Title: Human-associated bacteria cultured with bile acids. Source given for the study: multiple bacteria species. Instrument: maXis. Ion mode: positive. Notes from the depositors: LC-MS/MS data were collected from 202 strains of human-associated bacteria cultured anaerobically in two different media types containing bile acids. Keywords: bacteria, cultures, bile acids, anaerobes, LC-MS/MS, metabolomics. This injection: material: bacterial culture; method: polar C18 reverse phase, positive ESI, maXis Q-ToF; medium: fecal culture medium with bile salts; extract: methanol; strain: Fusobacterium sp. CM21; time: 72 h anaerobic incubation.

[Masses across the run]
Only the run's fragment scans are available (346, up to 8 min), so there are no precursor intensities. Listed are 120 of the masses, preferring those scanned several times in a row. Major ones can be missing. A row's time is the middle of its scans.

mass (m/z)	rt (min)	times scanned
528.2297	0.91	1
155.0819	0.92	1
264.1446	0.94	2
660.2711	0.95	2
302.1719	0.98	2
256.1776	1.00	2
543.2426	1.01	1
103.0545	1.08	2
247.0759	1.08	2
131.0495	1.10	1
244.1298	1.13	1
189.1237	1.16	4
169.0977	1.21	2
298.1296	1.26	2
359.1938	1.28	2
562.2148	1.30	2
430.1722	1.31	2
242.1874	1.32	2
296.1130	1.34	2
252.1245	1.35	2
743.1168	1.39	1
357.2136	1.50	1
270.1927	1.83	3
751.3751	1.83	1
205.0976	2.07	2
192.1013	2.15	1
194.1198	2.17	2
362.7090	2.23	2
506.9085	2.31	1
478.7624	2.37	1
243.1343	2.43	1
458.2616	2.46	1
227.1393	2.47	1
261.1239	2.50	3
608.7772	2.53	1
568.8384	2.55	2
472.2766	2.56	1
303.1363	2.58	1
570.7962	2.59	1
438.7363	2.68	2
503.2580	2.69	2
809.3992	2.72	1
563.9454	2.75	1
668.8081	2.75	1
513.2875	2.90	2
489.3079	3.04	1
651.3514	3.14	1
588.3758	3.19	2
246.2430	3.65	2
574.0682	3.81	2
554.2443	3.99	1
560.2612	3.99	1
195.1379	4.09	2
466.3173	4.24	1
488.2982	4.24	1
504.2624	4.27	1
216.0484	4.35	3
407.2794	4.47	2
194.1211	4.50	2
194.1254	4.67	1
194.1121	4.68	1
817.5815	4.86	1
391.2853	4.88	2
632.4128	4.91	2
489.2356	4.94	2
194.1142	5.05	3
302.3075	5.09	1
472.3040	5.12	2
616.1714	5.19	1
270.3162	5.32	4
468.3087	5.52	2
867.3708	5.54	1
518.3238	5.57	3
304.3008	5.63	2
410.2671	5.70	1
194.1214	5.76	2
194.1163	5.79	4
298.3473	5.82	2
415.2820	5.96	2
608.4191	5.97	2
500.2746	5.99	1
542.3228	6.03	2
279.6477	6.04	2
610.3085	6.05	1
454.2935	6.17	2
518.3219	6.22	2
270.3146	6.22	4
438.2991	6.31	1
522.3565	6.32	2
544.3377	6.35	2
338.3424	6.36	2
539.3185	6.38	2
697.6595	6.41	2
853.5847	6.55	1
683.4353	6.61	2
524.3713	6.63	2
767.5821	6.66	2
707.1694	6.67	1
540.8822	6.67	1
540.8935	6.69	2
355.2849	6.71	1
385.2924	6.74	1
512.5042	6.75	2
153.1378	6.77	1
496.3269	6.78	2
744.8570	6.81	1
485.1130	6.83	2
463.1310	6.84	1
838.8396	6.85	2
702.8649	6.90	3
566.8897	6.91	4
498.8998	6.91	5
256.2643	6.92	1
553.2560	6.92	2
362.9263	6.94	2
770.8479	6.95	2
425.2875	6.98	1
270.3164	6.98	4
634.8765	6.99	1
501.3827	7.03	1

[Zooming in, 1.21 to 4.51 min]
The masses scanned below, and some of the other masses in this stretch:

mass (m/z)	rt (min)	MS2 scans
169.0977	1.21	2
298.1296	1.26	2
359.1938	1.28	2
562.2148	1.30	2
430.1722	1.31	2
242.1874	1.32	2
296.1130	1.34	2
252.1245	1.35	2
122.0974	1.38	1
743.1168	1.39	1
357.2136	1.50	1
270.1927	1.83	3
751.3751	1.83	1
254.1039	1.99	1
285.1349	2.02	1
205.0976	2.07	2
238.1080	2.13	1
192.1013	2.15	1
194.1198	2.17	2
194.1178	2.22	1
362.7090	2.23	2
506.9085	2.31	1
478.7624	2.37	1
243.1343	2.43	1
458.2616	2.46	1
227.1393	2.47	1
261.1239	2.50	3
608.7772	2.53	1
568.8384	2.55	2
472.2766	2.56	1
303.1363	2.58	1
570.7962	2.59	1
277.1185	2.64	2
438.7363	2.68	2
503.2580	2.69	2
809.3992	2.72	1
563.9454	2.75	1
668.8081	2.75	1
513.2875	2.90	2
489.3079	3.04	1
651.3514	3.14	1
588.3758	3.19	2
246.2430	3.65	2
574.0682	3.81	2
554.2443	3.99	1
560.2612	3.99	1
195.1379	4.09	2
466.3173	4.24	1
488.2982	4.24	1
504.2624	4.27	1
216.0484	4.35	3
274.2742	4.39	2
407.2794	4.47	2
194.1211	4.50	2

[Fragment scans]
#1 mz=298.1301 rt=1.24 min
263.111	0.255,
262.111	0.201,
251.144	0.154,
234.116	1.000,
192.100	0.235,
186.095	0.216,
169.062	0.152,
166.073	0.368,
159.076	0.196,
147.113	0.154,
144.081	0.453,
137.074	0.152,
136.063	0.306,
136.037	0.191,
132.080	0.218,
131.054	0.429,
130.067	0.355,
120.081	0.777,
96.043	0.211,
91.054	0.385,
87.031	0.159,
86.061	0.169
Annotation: Ion formula C14H20NO6+; adduct and structure open. This scan alone may not settle the call. Some main peaks are unassigned, so the spectrum may be mixed.

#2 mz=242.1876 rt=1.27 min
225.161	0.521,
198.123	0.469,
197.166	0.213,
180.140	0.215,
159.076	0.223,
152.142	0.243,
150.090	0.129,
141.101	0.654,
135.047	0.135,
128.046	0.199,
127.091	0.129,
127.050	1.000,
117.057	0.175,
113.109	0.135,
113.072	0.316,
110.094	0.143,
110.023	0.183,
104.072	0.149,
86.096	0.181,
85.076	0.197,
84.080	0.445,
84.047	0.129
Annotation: Tentative composition C12H24N3O2+. This scan alone may not settle the call.

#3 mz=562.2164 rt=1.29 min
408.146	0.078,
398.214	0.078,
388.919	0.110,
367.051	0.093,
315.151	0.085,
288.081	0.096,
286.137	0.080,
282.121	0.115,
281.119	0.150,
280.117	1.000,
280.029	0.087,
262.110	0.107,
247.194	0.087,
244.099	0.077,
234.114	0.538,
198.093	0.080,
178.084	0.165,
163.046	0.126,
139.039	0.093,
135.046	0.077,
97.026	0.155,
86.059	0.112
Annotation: Tentative composition C24H36NO14+. This scan alone may not settle the call. (p = 0.66).
Peaks:
86.059: C4H8NO+
139.039: C7H7O3+
198.093: C13H12NO+
234.114: C13H16NO3+
244.099: C14H14NO3+
262.110: C14H16NO4+
280.029: C8H10NO10+
280.117: C14H18NO5+
367.051: C12H15O13+

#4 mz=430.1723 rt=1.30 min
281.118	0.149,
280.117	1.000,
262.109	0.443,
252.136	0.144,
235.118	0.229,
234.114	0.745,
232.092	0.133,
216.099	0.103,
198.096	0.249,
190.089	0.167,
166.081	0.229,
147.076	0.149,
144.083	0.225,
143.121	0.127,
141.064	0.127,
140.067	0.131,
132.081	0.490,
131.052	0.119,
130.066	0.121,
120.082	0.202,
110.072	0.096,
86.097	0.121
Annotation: Ion C19H28NO10+, likely [M+H]+ of C19H27NO10; structure open. This scan alone may not settle the call. (p = 0.91).
Peaks:
86.097: C5H12N+
120.082: C8H10N+
130.066: C9H8N+
132.081: C9H10N+
234.114: C13H16NO3+
252.136: C14H20O4+•
262.109: C14H16NO4+
280.117: C14H18NO5+

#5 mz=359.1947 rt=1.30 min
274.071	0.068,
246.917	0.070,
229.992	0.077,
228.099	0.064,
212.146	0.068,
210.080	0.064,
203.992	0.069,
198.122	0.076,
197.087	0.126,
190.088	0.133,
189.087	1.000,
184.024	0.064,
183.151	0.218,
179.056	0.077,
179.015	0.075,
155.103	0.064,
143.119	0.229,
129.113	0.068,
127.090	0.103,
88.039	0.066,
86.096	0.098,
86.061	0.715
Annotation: Tentative composition C15H27N4O6+. This scan alone may not settle the call. (p = 0.72).
Peaks:
86.061: C4H8NO+
86.096: C5H12N+
129.113: C5H13N4+
143.119: C7H15N2O+
183.151: C10H19N2O+
184.024: C7H6NO5+
189.087: C7H13N2O4+
228.099: C9H14N3O4+
Chance of each structure for C15H26N4O6 [M+H]+:
7% CCC(C)C(NC(=O)CNC(=O)CNC(=O)C(C)NC(C)=O)C(=O)O (in silico)
3% COC(=O)C(C)NC(=O)C(C)NC(=O)C(C)NC(=O)C(C)NC(C)=O
90% other

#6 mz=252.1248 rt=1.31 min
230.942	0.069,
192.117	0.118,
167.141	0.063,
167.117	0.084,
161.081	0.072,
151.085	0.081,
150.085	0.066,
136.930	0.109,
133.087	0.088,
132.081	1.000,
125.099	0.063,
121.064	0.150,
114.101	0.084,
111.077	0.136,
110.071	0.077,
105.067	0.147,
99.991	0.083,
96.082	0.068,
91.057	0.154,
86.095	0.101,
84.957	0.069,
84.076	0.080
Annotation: Ion C13H18NO4+, likely [M+H]+ of C13H17NO4; structure open. This scan alone may not settle the call. (p = 0.73).
Peaks:
132.081: C9H10N+
161.081: C7H13O4+ loss of C6H5N
Chance of each structure for C13H17NO4 [M+H]+:
12% Dimethachlor OXA, COCCN(C(=O)C(=O)O)c1c(C)cccc1C
3% 2-[[(1R)-1-carboxyethyl]amino]-4-phenylbutanoic acid, CC(NC(CCc1ccccc1)C(=O)O)C(=O)O
85% other

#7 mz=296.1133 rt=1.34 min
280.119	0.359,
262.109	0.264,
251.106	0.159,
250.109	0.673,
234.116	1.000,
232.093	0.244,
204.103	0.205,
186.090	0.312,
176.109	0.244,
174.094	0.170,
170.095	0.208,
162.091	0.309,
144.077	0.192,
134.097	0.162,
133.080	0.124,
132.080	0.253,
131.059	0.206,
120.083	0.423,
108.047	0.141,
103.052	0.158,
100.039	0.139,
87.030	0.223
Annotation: Ion formula C14H18NO6+; adduct and structure open. This scan alone may not settle the call.

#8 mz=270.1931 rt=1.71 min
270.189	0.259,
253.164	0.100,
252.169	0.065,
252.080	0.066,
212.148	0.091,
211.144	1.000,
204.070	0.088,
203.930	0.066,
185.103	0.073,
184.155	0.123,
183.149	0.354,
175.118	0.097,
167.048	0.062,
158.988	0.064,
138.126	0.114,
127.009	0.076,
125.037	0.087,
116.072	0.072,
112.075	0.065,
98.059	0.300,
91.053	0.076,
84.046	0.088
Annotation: Tentative composition C12H24N5O2+. (p = 0.59).
Peaks:
112.075: C6H10NO+
116.072: C5H10NO2+
185.103: C7H13N4O2+ loss of C5H11N
211.144: C11H19N2O2+ loss of CH5N3
Chance of each structure for C12H23N5O2 [M+H]+:
40% cyclo(L-Leu-Arg), CC(C)CC1NC(=O)C(CCCNC(=N)N)NC1=O
60% other

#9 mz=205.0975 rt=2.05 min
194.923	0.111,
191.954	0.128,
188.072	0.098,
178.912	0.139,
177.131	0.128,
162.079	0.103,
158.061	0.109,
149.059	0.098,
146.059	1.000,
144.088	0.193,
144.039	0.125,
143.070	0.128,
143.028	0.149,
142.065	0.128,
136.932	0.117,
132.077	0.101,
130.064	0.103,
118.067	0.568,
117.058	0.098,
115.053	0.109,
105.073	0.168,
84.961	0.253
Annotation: Ion formula C11H13N2O2+; adduct and structure open.

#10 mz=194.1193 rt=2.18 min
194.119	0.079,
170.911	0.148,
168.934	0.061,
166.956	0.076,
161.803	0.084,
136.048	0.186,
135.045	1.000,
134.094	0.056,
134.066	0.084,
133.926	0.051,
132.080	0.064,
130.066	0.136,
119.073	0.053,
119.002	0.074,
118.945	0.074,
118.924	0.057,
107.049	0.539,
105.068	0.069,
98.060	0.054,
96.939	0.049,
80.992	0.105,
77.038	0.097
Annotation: Precursor loses C3H9N to 135.045.

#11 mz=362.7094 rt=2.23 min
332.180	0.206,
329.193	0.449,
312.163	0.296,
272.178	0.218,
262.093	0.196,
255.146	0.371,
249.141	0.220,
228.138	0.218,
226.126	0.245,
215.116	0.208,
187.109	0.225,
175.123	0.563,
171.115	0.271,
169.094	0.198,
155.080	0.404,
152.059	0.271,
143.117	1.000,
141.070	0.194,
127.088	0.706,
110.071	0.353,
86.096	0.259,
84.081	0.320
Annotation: Small ions: 141.070 C11H9+, 127.088 C6H11N2O+, 110.071 C5H8N3+, 86.096 C5H12N+, 84.081 C5H10N+.

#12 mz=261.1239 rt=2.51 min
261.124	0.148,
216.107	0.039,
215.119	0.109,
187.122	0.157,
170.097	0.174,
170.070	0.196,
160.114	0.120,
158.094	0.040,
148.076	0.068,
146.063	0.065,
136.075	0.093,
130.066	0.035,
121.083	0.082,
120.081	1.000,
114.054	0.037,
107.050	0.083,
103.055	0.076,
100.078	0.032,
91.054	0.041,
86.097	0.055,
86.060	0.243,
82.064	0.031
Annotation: Likely cyclo(-L-Phe-D-6-Hyp), O=C1C(Cc2ccccc2)N=C(O)C2(O)CCCN12 or a close isomer (C14H16N2O3, [M+H]+). (p = 0.70). Likely class: Carboxylic acids and derivatives.
Peaks:
86.060: C4H8NO+
86.097: C5H12N+
91.054: C7H7+
103.055: C8H7+
107.050: C7H7O+
120.081: C8H10N+
148.076: C9H10NO+
170.070: C7H10N2O3+•
170.097: C12H12N+ loss of C2H5NO3
215.119: C13H15N2O+ loss of CH2O2
261.124: C14H17N2O3+ precursor

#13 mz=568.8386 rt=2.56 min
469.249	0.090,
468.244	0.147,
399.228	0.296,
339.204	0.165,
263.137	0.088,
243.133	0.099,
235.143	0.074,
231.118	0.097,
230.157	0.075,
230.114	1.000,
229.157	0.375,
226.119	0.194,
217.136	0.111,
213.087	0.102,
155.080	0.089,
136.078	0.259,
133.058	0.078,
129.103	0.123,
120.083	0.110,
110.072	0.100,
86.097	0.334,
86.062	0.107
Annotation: Small ions: 129.103 C6H13N2O+, 86.097 C5H12N+.

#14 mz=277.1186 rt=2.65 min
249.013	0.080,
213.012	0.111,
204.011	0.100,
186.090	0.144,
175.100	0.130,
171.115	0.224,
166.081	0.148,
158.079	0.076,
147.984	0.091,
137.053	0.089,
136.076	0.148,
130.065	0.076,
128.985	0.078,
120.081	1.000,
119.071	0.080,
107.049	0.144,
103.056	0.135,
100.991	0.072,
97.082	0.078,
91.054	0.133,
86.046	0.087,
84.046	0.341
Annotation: Tentative composition C14H17N2O4+. (p = 0.84). Likely class: Carboxylic acids and derivatives.
Peaks:
91.054: C7H7+
107.049: C7H7O+
119.071: C5H11O3+
120.081: C8H10N+
130.065: C9H8N+
136.076: C8H10NO+
175.100: C11H13NO+•
Chance of each structure for C14H18N2O5 [M+H-H2O]+:
24% Glutamylphenylalanine, NC(CCC(=O)NC(Cc1ccccc1)C(=O)O)C(=O)O
76% other

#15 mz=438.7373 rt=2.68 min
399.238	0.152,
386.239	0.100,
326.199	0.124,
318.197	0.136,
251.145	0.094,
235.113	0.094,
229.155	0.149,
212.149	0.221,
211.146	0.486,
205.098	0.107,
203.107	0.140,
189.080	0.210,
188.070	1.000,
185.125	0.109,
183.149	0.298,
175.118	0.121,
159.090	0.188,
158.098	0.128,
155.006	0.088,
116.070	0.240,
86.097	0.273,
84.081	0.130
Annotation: Small ions: 158.098 C11H12N+, 86.097 C5H12N+, 84.081 C5H10N+.

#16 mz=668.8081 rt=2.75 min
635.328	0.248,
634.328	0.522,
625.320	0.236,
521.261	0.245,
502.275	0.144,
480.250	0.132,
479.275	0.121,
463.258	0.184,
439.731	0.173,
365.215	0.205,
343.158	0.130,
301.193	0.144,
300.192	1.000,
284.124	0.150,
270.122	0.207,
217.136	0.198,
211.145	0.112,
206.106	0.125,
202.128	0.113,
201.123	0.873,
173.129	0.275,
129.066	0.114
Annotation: Small ions: 129.066 C5H9N2O2+.

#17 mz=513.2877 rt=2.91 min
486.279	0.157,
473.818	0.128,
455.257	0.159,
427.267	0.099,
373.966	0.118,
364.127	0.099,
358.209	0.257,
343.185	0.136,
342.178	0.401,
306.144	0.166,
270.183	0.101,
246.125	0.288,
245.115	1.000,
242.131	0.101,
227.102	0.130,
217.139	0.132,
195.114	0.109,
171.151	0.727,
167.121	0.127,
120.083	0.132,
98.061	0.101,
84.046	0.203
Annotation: Precursor loses HCN to 486.279.

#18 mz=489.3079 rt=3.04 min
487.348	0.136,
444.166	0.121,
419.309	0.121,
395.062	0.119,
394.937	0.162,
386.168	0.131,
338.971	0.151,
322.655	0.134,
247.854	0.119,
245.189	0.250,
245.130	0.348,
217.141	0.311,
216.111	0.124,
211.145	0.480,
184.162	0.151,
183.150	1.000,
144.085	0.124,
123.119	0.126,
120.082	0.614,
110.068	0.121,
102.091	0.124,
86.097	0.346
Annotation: Ion C26H41N4O5+, likely [M+H]+ of C26H40N4O5; structure open. (p = 0.71).
Peaks:
86.097: C5H12N+
102.091: C5H12NO+
120.082: C8H10N+
183.150: C10H19N2O+
211.145: C11H19N2O2+
245.130: C14H17N2O2+
245.189: C15H23N3+•

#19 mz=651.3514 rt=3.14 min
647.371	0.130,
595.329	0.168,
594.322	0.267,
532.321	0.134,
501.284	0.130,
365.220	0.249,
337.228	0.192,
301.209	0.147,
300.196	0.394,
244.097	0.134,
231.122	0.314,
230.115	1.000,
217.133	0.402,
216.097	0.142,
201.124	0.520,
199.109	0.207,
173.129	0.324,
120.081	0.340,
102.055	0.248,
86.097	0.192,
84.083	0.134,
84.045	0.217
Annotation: Small ions: 120.081 C8H10N+, 102.055 C4H8NO2+, 86.097 C5H12N+, 84.045 C4H6NO+.

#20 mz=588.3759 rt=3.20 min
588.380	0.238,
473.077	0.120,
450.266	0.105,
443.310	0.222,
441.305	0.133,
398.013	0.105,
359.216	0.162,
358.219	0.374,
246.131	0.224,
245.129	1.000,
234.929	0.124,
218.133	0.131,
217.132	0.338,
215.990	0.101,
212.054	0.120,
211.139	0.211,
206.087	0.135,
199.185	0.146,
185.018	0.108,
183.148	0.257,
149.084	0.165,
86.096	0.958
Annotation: Tentative composition C31H50N5O6+. (p = 0.60).
Peaks:
86.096: C5H12N+
149.084: C9H11NO+•
212.054: C7H8N4O4+•
245.129: C14H17N2O2+
359.216: C15H29N5O5+•
441.305: C29H37N4+
443.310: C30H39N2O+
450.266: C28H36NO4+
588.380: C31H50N5O6+ precursor
Chance of each structure:
6% CCCCC(NC(C)=O)C(=O)N1CCCC1C(=O)NC(Cc1ccccc1)C(=O)NC(CC(C)C)C(=O)C1(C)CO1 as [M+NH4]+
5% CCC(C)C(NC(=O)C(NC(=O)C1CCCN1C(=O)C(N)Cc1ccccc1)C(C)CC)C(=O)NC(C(=O)O)C(C)C as [M+H]+
5% CCC(C)C(NC(=O)C1CCCN1C(=O)C(N)Cc1ccccc1)C(=O)NC(CC(C)C)C(=O)NC(C(=O)O)C(C)C as [M+H]+
4% CC(C)CC(N)C(=O)NC(CC(C)C)C(=O)N1CCCC1C(=O)NC(Cc1ccccc1)C(=O)NC(C(=O)O)C(C)C as [M+H]+ (in silico)
80% other

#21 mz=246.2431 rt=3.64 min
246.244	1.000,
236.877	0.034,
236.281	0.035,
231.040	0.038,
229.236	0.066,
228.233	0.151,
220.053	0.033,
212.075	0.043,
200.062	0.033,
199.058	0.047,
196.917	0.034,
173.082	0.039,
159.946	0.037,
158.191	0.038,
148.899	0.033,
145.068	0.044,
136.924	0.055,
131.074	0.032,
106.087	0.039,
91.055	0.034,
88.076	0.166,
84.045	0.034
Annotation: Ion formula C14H32NO2+; adduct and structure open.

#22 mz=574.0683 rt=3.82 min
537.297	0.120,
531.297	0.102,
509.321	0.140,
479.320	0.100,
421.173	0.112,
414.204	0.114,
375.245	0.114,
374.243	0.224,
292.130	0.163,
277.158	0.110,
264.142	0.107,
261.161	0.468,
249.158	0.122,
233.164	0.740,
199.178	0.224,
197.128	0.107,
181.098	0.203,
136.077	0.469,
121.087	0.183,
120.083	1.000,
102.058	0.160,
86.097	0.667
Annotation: Small ions: 136.077 C8H10NO+, 86.097 C5H12N+.

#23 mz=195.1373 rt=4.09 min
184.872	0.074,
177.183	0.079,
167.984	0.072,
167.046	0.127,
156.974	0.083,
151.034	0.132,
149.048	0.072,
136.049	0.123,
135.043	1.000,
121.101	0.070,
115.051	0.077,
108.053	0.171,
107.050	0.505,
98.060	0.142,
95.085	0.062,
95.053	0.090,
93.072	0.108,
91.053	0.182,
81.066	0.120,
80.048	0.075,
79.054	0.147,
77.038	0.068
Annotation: Ion formula C12H19O2+; adduct and structure open. This scan alone may not settle the call. Some main peaks are unassigned, so the spectrum may be mixed.

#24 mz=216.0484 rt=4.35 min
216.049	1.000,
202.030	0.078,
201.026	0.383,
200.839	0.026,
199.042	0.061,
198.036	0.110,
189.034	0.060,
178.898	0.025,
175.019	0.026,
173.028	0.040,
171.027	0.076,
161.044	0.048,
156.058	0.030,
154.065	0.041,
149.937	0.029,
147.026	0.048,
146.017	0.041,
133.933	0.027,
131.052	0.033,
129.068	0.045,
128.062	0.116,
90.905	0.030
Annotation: Ion formula C12H10NOS+; adduct and structure open. This scan alone may not settle the call.

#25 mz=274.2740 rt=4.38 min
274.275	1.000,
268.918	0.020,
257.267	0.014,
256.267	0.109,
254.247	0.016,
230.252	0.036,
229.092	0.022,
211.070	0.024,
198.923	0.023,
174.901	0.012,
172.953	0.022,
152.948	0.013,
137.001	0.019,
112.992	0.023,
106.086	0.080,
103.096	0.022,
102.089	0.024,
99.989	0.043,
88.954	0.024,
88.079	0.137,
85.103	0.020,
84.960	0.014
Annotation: Ion formula C16H36NO2+; adduct and structure open.

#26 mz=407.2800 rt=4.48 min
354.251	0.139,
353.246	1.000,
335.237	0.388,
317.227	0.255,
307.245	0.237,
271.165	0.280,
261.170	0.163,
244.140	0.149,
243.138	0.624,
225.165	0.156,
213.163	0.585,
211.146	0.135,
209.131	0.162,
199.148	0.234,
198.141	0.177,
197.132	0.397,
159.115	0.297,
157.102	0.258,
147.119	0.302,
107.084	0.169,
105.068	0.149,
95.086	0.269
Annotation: Ion formula C24H39O5+; adduct and structure open. This scan alone may not settle the call.

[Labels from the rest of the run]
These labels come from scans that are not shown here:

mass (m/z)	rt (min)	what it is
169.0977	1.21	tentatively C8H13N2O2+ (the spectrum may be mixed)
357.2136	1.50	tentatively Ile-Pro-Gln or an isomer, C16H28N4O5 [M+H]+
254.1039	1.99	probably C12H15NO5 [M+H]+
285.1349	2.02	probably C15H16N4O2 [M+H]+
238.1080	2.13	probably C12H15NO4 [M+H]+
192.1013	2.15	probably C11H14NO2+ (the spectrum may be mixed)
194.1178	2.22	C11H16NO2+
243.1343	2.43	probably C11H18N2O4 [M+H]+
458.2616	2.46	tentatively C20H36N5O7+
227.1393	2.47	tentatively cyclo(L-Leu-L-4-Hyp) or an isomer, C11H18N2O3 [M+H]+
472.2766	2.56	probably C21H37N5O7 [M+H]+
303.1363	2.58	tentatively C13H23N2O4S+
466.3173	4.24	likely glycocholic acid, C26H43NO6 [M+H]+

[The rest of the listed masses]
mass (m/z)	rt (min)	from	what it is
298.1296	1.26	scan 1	probably C14H20NO6+ (the spectrum may be mixed)
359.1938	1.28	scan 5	tentatively C15H27N4O6+
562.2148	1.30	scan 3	tentatively C24H36NO14+
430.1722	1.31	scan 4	probably C19H27NO10 [M+H]+
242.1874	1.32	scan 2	tentatively C12H24N3O2+
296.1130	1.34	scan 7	probably C14H18NO6+
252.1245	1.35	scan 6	probably C13H17NO4 [M+H]+
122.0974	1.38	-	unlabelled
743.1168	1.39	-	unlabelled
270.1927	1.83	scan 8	tentatively C12H24N5O2+
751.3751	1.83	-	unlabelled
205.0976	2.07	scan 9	probably C11H13N2O2+
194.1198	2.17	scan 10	unlabelled
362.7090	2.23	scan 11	unlabelled
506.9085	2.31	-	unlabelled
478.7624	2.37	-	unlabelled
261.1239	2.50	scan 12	likely cyclo(-L-Phe-D-6-Hyp) or an isomer, C14H16N2O3 [M+H]+
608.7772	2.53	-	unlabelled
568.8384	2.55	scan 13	unlabelled
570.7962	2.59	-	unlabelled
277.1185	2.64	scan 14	tentatively C14H17N2O4+
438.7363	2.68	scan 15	unlabelled
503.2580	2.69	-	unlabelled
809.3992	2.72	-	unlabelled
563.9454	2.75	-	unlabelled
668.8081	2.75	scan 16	unlabelled
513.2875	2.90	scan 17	unlabelled
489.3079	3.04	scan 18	probably C26H40N4O5 [M+H]+
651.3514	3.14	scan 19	unlabelled
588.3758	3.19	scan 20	tentatively C31H50N5O6+
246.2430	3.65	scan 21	probably C14H32NO2+
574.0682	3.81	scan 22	unlabelled
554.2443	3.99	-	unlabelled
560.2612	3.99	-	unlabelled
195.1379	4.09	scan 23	probably C12H19O2+ (the spectrum may be mixed)
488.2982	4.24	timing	probably [M+Na]+ of the molecule that gives 466.3173 (likely glycocholic acid)
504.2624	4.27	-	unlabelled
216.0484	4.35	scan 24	probably C12H10NOS+
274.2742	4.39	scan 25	probably C16H36NO2+
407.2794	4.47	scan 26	probably C24H39O5+
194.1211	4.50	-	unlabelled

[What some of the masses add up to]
- At 4.24 min, 2 masses probably come from one molecule, likely glycocholic acid (C26H43NO6): 466.3173 [M+H]+ and 488.2982 [M+Na]+.